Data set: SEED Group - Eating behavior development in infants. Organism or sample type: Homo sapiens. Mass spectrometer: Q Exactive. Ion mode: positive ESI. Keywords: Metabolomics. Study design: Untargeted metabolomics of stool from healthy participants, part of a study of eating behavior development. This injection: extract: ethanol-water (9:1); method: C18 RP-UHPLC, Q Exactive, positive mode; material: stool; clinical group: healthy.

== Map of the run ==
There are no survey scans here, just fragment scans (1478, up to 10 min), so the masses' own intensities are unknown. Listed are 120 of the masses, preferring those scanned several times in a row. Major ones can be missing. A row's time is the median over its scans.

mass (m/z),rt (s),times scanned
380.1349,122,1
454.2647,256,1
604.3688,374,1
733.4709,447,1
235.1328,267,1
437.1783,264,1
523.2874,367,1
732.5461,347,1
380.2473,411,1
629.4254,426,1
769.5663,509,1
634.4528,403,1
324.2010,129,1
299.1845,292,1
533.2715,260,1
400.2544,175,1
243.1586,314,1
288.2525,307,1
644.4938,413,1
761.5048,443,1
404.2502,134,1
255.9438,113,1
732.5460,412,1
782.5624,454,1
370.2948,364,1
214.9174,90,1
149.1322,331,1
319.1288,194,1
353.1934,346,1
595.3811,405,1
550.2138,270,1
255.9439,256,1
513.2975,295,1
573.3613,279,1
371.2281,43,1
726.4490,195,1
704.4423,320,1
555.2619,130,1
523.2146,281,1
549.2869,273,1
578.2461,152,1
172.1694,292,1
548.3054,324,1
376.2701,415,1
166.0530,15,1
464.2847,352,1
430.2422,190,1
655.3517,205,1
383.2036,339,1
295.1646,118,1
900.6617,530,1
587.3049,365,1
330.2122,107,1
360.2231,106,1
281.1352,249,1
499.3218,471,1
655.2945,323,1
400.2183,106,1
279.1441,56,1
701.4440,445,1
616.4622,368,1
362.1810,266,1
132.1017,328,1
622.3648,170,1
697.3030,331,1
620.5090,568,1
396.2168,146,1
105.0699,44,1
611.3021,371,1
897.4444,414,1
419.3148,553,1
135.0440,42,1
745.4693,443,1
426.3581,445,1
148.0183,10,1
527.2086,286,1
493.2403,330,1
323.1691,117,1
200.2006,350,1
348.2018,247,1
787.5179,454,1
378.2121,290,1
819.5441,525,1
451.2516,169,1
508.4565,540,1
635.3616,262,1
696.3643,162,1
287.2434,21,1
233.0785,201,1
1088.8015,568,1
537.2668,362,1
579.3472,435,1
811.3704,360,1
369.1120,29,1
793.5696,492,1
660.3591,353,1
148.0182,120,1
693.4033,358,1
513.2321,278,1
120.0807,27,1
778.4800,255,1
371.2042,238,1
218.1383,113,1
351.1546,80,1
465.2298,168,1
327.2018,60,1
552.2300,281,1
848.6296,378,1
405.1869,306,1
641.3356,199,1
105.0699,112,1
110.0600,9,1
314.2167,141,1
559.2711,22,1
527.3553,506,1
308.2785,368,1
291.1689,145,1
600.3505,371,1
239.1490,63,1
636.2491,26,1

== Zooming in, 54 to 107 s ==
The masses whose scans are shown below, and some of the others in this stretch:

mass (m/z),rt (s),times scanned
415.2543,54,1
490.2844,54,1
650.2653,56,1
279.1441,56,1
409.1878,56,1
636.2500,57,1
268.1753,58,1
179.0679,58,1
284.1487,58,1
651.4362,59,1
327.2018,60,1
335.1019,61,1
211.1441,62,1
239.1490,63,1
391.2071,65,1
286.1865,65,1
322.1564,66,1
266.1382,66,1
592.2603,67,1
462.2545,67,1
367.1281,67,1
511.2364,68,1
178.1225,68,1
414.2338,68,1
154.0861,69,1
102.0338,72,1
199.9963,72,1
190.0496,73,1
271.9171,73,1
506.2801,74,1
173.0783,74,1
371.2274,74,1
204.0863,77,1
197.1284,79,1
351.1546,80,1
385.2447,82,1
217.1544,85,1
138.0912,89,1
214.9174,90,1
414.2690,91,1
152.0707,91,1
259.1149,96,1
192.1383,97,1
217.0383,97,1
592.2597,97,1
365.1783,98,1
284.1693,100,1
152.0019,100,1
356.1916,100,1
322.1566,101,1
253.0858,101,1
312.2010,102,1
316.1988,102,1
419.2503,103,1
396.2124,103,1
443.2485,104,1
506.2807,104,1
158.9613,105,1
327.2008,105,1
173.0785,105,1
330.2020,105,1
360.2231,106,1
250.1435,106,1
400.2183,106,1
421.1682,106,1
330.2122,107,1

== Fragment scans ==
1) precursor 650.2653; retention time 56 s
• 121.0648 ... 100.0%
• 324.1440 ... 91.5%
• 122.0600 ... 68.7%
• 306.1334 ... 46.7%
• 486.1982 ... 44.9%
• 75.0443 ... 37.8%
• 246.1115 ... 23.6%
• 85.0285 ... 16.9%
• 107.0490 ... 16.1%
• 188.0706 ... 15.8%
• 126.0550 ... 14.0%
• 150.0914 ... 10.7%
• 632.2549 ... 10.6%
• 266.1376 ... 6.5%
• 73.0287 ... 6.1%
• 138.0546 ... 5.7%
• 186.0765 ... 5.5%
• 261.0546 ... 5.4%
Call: Best ion formula, uncertain: C28H44NO16+.
Peaks:
  73.0287: C3H5O2+
  75.0443: C3H7O2+
  85.0285: C4H5O2+
  107.0490: C7H7O+
  121.0648: C8H9O+
  122.0600: C7H8NO+
  126.0550: C6H8NO2+
  138.0546: C7H8NO2+
  150.0914: C9H12NO+
  186.0765: C8H12NO4+
  188.0706: C11H10NO2+
  246.1115: C14H16NO3+
  261.0546: C17H9O3+
  266.1376: C14H20NO4+
  306.1334: C16H20NO5+
  324.1440: C16H22NO6+
  486.1982: C22H32NO11+
  632.2549: C28H42NO15+

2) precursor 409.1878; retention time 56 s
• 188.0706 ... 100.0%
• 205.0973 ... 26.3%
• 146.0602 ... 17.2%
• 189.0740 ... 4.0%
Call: The ion is C22H25N4O4+. Class: Indoles and derivatives.
Peaks:
  146.0602: C9H8NO+
  188.0706: C11H10NO2+
  205.0973: C11H13N2O2+

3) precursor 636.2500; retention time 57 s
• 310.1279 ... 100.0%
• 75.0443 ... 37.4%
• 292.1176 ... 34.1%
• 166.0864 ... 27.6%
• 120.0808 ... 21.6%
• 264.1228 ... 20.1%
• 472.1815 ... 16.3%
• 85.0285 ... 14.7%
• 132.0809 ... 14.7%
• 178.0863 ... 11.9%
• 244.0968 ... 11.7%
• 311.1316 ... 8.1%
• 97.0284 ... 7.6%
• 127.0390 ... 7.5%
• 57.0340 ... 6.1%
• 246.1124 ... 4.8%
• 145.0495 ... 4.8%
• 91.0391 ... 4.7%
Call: The ion is C27H42NO16+. Class: Organooxygen compounds.
Peaks:
  57.0340: C3H5O+
  75.0443: C3H7O2+
  85.0285: C4H5O2+
  91.0391: C3H7O3+
  97.0284: C5H5O2+
  120.0808: C8H10N+
  127.0390: C6H7O3+
  132.0809: C9H10N+
  145.0495: C6H9O4+
  166.0864: C9H12NO2+
  178.0863: C10H12NO2+
  244.0968: C14H14NO3+
  246.1124: C14H16NO3+
  264.1228: C14H18NO4+
  292.1176: C15H18NO5+
  310.1279: C15H20NO6+
  472.1815: C21H30NO11+

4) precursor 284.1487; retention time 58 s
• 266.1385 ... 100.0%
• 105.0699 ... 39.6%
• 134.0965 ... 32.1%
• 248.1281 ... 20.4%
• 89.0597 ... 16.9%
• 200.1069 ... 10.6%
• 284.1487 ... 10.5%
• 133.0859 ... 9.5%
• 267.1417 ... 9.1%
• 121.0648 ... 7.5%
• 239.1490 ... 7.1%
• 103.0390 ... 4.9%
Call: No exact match. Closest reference: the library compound, OCC(O)C(O)C(O)C(CO)NCCc1ccccc1 ([M+H]+ 286.1649), shifted by -2.0157 (-H2). Likely C14H21NO5, observed as [M+H]+. The formula is firmer than the structure.
Peaks:
  105.0699: C8H9+
  134.0965: C9H12N+
  248.1281: C14H18NO3+
  266.1385: C14H20NO4+
  284.1487: C14H22NO5+ precursor

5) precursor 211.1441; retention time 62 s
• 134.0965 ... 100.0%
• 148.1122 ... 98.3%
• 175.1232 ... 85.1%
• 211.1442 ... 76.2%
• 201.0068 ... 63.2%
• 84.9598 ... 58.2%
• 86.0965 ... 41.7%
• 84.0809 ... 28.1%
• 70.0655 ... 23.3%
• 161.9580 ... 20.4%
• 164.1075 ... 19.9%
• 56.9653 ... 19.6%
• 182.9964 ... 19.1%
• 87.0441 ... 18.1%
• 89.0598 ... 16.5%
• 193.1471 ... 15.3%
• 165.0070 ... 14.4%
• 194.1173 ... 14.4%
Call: The ion is C11H19N2O2+.
Peaks:
  70.0655: C4H8N+
  84.0809: C5H10N+
  86.0965: C5H12N+
  87.0441: C4H7O2+
  134.0965: C9H12N+
  148.1122: C10H14N+
  164.1075: C10H14NO+
  175.1232: C11H15N2+
  194.1173: C11H16NO2+
  211.1442: C11H19N2O2+ precursor

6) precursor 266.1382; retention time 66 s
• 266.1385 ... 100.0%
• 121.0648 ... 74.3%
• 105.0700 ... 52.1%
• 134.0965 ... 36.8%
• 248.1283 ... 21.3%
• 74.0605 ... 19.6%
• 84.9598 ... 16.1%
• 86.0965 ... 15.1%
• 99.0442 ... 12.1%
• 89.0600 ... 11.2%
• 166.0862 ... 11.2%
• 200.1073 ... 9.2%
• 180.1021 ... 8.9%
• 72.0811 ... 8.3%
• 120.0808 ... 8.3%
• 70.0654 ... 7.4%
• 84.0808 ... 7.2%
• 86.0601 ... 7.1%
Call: The ion is C14H20NO4+.
Peaks:
  70.0654: C4H8N+
  72.0811: C4H10N+
  74.0605: C3H8NO+
  84.0808: C5H10N+
  86.0601: C4H8NO+
  86.0965: C5H12N+
  99.0442: C5H7O2+
  105.0700: C8H9+
  120.0808: C8H10N+
  121.0648: C8H9O+
  134.0965: C9H12N+
  166.0862: C9H12NO2+
  180.1021: C10H14NO2+
  200.1073: C13H14NO+
  248.1283: C14H18NO3+
  266.1385: C14H20NO4+ precursor

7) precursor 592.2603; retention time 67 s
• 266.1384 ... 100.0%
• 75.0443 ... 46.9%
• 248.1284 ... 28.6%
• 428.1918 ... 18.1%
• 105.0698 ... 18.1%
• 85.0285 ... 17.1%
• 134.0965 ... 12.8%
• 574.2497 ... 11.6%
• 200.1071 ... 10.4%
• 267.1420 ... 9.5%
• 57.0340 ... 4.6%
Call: Likely formula C26H41NO14 ([M+H]+, ion C26H42NO14+). Class: Organooxygen compounds.
Peaks:
  57.0340: C3H5O+
  75.0443: C3H7O2+
  85.0285: C4H5O2+
  105.0698: C8H9+
  134.0965: C9H12N+
  200.1071: C13H14NO+
  248.1284: C14H18NO3+
  266.1384: C14H20NO4+
  428.1918: C20H30NO9+
  574.2497: C26H40NO13+

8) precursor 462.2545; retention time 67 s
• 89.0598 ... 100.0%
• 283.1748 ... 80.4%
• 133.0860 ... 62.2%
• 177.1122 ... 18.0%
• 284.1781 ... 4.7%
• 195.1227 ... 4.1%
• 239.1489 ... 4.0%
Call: Likely formula C18H36O12 ([M+NH4]+, ion C18H40NO12+). Class: Organooxygen compounds.
Peaks:
  89.0598: C4H9O2+
  177.1122: C8H17O4+
  195.1227: C8H19O5+
  283.1748: C12H27O7+
Candidates for C18H36O12 [M+NH4]+, with the chance of each:
  20% OCCOCCOCCOCCOCCOCCOC1OC(CO)C(O)C(O)C1O (in silico)
  80% other

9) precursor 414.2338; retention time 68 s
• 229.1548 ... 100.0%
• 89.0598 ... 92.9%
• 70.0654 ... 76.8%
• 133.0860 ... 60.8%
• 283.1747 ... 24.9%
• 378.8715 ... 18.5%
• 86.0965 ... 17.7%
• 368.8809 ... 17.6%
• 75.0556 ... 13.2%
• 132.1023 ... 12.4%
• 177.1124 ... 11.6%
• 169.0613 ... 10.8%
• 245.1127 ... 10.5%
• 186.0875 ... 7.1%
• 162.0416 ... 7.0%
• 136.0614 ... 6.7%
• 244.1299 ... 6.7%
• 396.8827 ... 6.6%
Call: Likely formula C18H31N5O6 ([M+H]+, ion C18H32N5O6+).
Peaks:
  70.0654: C4H8N+
  75.0556: C2H7N2O+
  86.0965: C5H12N+
  89.0598: C4H9O2+
  132.1023: C6H14NO2+
  162.0416: C6H4N5O+
  169.0613: C7H9N2O3+
  177.1124: C8H17O4+
  186.0875: C7H12N3O3+
  229.1548: C11H21N2O3+
  244.1299: C10H18N3O4+
  245.1127: C10H17N2O5+

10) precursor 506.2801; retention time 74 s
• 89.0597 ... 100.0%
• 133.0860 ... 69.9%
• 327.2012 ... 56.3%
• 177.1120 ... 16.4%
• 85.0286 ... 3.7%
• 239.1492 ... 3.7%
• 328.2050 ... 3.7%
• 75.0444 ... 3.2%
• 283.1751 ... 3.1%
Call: Likely formula C20H40O13 ([M+NH4]+, ion C20H44NO13+). Class: Organooxygen compounds.
Peaks:
  89.0597: C4H9O2+
  177.1120: C8H17O4+
  327.2012: C14H31O8+
Candidates for C20H40O13 [M+NH4]+, with the chance of each:
  20% OCCOCCOCCOCCOCCOCCOCCOC1OC(CO)C(O)C(O)C1O (in silico)
  80% other

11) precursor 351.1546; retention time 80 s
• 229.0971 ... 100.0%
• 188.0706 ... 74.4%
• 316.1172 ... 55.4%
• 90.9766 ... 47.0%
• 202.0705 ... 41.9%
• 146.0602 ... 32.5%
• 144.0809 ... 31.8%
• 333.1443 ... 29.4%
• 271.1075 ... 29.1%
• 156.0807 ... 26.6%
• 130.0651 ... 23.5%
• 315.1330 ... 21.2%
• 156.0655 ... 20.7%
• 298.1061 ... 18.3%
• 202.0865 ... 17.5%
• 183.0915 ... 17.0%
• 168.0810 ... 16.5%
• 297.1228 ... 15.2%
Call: Likely formula C17H22N2O6 ([M+H]+, ion C17H23N2O6+).
Peaks:
  130.0651: C9H8N+
  144.0809: C10H10N+
  146.0602: C9H8NO+
  156.0655: C7H10NO3+
  156.0807: C11H10N+
  168.0810: C12H10N+
  183.0915: C12H11N2+
  188.0706: C11H10NO2+
  202.0705: C8H12NO5+
  202.0865: C12H12NO2+
  229.0971: C13H13N2O2+
  271.1075: C15H15N2O3+
  297.1228: C17H17N2O3+
  298.1061: C17H16NO4+
  315.1330: C17H19N2O4+
  316.1172: C17H18NO5+
  333.1443: C17H21N2O5+

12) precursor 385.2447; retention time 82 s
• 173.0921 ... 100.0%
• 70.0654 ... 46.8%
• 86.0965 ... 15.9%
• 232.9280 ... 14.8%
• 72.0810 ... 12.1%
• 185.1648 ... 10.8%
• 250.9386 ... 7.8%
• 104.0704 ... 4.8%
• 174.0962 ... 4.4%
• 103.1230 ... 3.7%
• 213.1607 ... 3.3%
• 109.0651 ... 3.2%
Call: Likely formula C18H32N4O5 ([M+H]+, ion C18H33N4O5+).
Peaks:
  70.0654: C4H8N+
  72.0810: C4H10N+
  86.0965: C5H12N+
  104.0704: C4H10NO2+
  173.0921: C7H13N2O3+
  185.1648: C10H21N2O+
Candidates for C18H32N4O5 [M+H]+, with the chance of each:
  11% CC(C)CC(NC(=O)C(N)C(C)C)C(=O)N1CCCC1C(=O)NCC(=O)O
  4% CCC(C)C(NC(=O)C(N)C(C)C)C(=O)N1CCCC1C(=O)NCC(=O)O (in silico)
  85% other

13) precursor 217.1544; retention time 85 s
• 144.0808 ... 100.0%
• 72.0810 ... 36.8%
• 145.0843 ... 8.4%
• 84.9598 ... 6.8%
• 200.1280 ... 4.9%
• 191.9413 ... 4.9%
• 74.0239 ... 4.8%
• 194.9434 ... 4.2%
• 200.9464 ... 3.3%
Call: The ion is C10H21N2O3+. A better scan would help confirm this. Some main peaks are unassigned, so the spectrum may be mixed.

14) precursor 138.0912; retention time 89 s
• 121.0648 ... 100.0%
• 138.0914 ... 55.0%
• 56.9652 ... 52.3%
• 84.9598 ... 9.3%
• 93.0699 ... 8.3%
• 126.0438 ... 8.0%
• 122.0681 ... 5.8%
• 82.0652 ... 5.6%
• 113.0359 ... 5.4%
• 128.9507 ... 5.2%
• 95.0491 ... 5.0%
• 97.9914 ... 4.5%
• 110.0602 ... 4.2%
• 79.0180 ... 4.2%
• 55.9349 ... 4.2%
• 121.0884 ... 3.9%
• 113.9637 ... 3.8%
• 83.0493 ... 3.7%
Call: The ion is C8H12NO+.
Peaks:
  79.0180: C5H3O+
  82.0652: C5H8N+
  93.0699: C7H9+
  95.0491: C6H7O+
  110.0602: C6H8NO+
  121.0648: C8H9O+
  138.0914: C8H12NO+ precursor

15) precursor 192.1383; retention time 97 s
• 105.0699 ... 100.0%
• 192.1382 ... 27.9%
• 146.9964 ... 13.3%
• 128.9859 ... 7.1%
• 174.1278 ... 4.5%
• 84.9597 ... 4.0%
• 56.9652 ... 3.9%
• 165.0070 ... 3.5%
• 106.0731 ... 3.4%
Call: The ion is C12H18NO+. Class: Benzene and substituted derivatives.
Peaks:
  105.0699: C8H9+
  174.1278: C12H16N+
  192.1382: C12H18NO+ precursor

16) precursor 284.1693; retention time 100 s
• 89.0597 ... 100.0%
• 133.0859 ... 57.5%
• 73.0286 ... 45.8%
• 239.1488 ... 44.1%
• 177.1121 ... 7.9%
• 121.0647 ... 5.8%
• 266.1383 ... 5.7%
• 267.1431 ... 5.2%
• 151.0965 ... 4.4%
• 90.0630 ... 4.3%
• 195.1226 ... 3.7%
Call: Likely formula C11H22O7 ([M+NH4]+, ion C11H26NO7+). Class: Carboxylic acids and derivatives.
Peaks:
  73.0286: C3H5O2+
  89.0597: C4H9O2+
  121.0647: C8H9O+
  151.0965: C6H15O4+
  177.1121: C8H17O4+
  239.1488: C10H23O6+
  267.1431: C11H23O7+
Candidates for C11H22O7 [M+NH4]+, with the chance of each:
  21% O=COCCOCCOCCOCCOCCO (in silico)
  79% other

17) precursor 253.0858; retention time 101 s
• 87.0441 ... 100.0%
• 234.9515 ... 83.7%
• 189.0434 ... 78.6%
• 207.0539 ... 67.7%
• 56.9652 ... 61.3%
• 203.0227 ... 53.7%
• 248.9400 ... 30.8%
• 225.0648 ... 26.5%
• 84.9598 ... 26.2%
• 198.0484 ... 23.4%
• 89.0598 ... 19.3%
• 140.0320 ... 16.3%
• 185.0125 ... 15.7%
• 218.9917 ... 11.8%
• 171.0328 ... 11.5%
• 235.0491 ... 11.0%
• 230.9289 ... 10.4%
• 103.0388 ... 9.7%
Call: Probably not a sample metabolite as such: calcium adduct ion, CaC10H17N2O3+.

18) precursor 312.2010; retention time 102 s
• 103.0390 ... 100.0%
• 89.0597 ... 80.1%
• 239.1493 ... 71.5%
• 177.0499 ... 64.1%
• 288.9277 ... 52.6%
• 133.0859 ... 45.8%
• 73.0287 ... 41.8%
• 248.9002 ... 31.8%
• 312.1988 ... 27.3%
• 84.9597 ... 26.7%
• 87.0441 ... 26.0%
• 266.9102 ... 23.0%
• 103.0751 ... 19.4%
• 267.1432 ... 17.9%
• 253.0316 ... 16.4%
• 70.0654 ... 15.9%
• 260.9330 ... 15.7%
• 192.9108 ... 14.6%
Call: Likely formula C13H26O7 ([M+NH4]+, ion C13H30NO7+). A better scan would help confirm this.
Peaks:
  73.0287: C3H5O2+
  87.0441: C4H7O2+
  89.0597: C4H9O2+
  103.0390: C4H7O3+
  103.0751: C5H11O2+
  239.1493: C10H23O6+
  267.1432: C11H23O7+
  312.1988: C13H30NO7+ precursor
Candidates for C13H26O7 [M+NH4]+, with the chance of each:
  19% CC(=O)COCCOCCOCCOCCOCCO
  81% other

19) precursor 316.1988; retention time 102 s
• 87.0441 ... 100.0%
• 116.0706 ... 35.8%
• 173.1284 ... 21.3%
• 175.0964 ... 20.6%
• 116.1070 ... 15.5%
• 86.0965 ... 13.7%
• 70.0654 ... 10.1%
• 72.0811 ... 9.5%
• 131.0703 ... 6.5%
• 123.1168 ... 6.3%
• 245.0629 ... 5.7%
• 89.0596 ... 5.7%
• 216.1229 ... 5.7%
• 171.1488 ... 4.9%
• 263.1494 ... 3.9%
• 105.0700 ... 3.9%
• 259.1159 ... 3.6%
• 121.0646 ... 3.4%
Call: Low-mass fragments fit 173.1284 C8H17N2O2+, 123.1168 C9H15+, 116.1070 C6H14NO+, 116.0706 C5H10NO2+, 89.0596 C4H9O2+, 87.0441 C4H7O2+, 86.0965 C5H12N+, 72.0811 C4H10N+, 70.0654 C4H8N+.

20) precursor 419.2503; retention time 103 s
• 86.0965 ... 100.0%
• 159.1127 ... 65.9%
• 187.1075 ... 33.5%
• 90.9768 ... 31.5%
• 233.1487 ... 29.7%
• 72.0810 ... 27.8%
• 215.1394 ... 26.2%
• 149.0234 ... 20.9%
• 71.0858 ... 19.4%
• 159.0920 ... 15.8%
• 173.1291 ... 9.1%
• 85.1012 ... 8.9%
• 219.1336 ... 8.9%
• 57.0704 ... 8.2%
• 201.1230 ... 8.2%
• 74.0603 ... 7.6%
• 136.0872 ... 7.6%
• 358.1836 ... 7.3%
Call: Likely formula C18H34N4O7 ([M+H]+, ion C18H35N4O7+).
Peaks:
  57.0704: C4H9+
  71.0858: C5H11+
  72.0810: C4H10N+
  74.0603: C3H8NO+
  85.1012: C6H13+
  86.0965: C5H12N+
  136.0872: C7H10N3+
  149.0234: C8H5O3+
  159.0920: C10H11N2+
  159.1127: C7H15N2O2+
  173.1291: C8H17N2O2+
  187.1075: C8H15N2O3+
  201.1230: C9H17N2O3+
  215.1394: C10H19N2O3+
  219.1336: C9H19N2O4+
  233.1487: C10H21N2O4+

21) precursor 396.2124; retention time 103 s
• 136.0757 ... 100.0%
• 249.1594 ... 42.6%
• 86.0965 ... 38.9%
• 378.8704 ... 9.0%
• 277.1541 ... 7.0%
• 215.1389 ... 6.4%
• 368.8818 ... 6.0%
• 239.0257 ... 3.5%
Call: Tentatively Tyr-Leu-Thr, CC(C)CC(NC(=O)C(N)Cc1ccc(O)cc1)C(=O)NC(C(=O)O)C(C)O or a related isomer (C19H29N3O6, [M+H]+).
Peaks:
  86.0965: C5H12N+
  136.0757: C8H10NO+
  215.1389: C10H19N2O3+
  249.1594: C14H21N2O2+
  277.1541: C15H21N2O3+

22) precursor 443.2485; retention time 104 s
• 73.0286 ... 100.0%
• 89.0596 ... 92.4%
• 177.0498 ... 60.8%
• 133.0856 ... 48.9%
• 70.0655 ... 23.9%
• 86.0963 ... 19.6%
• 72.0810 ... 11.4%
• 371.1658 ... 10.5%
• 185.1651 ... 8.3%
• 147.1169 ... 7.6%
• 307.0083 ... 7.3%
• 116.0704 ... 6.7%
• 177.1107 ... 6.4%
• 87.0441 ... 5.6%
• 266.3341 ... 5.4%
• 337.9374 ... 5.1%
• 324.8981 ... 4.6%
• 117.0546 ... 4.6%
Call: Likely formula C20H34N4O7 ([M+H]+, ion C20H35N4O7+). A better scan would help confirm this.
Peaks:
  70.0655: C4H8N+
  72.0810: C4H10N+
  73.0286: C3H5O2+
  86.0963: C5H12N+
  87.0441: C4H7O2+
  89.0596: C4H9O2+
  116.0704: C5H10NO2+
  117.0546: C5H9O3+
  147.1169: C11H15+
  177.0498: C5H9N2O5+
  185.1651: C10H21N2O+

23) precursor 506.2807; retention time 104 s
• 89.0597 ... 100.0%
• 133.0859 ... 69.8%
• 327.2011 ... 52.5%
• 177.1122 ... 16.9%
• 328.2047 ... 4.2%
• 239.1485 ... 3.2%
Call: Likely formula C20H40O13 ([M+NH4]+, ion C20H44NO13+). Class: Organooxygen compounds.
Peaks:
  89.0597: C4H9O2+
  177.1122: C8H17O4+
  327.2011: C14H31O8+
Candidates for C20H40O13 [M+NH4]+, with the chance of each:
  20% OCCOCCOCCOCCOCCOCCOCCOC1OC(CO)C(O)C(O)C1O (in silico)
  80% other

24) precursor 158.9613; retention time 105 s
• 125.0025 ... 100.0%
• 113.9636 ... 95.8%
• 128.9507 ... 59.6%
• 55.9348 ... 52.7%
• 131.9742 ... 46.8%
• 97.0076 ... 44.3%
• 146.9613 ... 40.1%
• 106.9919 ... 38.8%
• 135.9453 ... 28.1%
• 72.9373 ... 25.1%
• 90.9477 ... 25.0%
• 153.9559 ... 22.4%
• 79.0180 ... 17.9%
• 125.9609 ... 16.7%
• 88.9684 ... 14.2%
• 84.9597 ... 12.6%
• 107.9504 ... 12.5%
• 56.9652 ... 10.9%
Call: Likely salt cluster ion.

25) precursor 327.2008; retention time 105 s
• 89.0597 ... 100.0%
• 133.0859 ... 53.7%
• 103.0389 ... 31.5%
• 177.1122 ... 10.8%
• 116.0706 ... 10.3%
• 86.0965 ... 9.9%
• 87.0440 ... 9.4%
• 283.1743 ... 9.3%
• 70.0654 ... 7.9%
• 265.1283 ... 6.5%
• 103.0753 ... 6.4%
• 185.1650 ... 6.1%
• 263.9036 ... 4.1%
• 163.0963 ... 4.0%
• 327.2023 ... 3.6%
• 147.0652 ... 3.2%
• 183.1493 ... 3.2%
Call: C14H30O8, seen as [M+H]+; assigned to heptaethylene glycol, OCCOCCOCCOCCOCCOCCOCCO. Class: Organooxygen compounds.
Peaks:
  87.0440: C4H7O2+
  89.0597: C4H9O2+ from *CCOCCO
  103.0389: C4H7O3+
  103.0753: C5H11O2+
  163.0963: C7H15O4+ from *COCCOCCOCCO
  177.1122: C8H17O4+ from *CCOCCOCCOCCO
  265.1283: C11H21O7+
  283.1743: C12H27O7+
  327.2023: C14H31O8+ precursor
Candidates for C14H30O8 [M+H]+, with the chance of each:
  93% heptaethylene glycol, OCCOCCOCCOCCOCCOCCOCCO
  7% other

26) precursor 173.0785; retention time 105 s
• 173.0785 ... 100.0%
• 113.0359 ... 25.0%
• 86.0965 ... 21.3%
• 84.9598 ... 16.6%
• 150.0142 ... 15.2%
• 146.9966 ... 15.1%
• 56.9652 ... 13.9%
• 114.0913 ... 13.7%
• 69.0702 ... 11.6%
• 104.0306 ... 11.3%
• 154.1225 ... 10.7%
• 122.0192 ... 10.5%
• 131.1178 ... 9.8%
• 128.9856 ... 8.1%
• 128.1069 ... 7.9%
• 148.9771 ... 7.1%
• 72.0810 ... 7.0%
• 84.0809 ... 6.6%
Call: Not annotated.

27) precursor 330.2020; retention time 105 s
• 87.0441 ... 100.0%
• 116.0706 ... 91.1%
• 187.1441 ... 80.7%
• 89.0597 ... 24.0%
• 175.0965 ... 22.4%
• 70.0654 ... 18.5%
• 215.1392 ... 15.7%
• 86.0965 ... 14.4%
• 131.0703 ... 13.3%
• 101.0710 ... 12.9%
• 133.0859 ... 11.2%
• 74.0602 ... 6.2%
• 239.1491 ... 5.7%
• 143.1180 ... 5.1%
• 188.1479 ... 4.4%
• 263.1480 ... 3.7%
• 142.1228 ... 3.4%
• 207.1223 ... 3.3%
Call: Tentatively Thr-Ile-Pro, CCC(C)C(NC(=O)C(N)C(C)O)C(=O)N1CCCC1C(=O)O or a related isomer (C15H27N3O5, [M+H]+). Class: Carboxylic acids and derivatives.
Peaks:
  70.0654: C4H8N+
  74.0602: C3H8NO+
  86.0965: C5H12N+
  87.0441: C4H7O2+
  89.0597: C4H9O2+
  101.0710: C4H9N2O+
  116.0706: C5H10NO2+
  131.0703: C6H11O3+
  143.1180: C7H15N2O+
  175.0965: C8H15O4+
  187.1441: C9H19N2O2+
  215.1392: C10H19N2O3+

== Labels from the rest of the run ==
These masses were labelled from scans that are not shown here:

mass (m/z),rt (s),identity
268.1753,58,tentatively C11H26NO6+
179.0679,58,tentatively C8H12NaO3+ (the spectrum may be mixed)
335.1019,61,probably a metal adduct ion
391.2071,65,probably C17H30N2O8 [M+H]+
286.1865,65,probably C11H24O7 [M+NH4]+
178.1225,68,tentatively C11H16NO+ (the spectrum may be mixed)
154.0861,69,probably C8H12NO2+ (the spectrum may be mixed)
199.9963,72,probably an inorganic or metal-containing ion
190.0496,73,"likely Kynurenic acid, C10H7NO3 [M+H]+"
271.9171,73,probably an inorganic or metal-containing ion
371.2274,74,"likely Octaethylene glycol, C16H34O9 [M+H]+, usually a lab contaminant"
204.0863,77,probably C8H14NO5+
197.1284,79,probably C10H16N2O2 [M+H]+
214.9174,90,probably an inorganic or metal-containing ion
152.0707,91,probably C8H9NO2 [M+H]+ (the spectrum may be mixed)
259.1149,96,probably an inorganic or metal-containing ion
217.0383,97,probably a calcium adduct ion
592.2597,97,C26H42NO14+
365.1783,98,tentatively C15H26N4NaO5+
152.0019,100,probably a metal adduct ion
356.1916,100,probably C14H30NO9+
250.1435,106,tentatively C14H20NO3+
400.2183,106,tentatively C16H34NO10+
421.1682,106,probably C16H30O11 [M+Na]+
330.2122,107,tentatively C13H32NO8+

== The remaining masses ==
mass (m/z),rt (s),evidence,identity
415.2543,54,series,"probably an ethoxylated polymer, in a series with steps of C2H4O"
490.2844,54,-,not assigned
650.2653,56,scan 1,tentatively C28H44NO16+
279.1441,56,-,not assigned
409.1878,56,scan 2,C22H25N4O4+
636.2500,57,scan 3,C27H42NO16+
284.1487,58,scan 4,probably C14H21NO5 [M+H]+
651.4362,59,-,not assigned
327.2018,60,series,"probably an ethoxylated polymer, in a series with steps of C2H4O"
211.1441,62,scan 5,C11H19N2O2+
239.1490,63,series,"probably an ethoxylated polymer, in a series with steps of C2H4O"
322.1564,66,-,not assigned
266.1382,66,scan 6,C14H20NO4+
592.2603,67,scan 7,probably C26H41NO14 [M+H]+
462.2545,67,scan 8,probably C18H36O12 [M+NH4]+
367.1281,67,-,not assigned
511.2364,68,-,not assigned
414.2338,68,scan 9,probably C18H31N5O6 [M+H]+
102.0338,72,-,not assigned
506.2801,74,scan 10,probably C20H40O13 [M+NH4]+
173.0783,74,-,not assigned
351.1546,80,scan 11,probably C17H22N2O6 [M+H]+
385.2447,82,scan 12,probably C18H32N4O5 [M+H]+
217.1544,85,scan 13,probably C10H21N2O3+ (the spectrum may be mixed)
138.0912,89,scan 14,C8H12NO+
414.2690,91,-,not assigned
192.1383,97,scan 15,C12H18NO+
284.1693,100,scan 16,probably C11H22O7 [M+NH4]+
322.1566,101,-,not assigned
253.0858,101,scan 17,probably a calcium adduct ion
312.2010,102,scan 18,probably C13H26O7 [M+NH4]+
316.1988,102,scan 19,not assigned
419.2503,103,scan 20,probably C18H34N4O7 [M+H]+
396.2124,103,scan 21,"tentatively Tyr-Leu-Thr or an isomer, C19H29N3O6 [M+H]+"
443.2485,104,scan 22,probably C20H34N4O7 [M+H]+
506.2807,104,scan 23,probably C20H40O13 [M+NH4]+
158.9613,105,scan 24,probably a salt cluster ion
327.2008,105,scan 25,"heptaethylene glycol, C14H30O8 [M+H]+, usually a lab contaminant"
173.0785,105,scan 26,not assigned
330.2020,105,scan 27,"tentatively Thr-Ile-Pro or an isomer, C15H27N3O5 [M+H]+"
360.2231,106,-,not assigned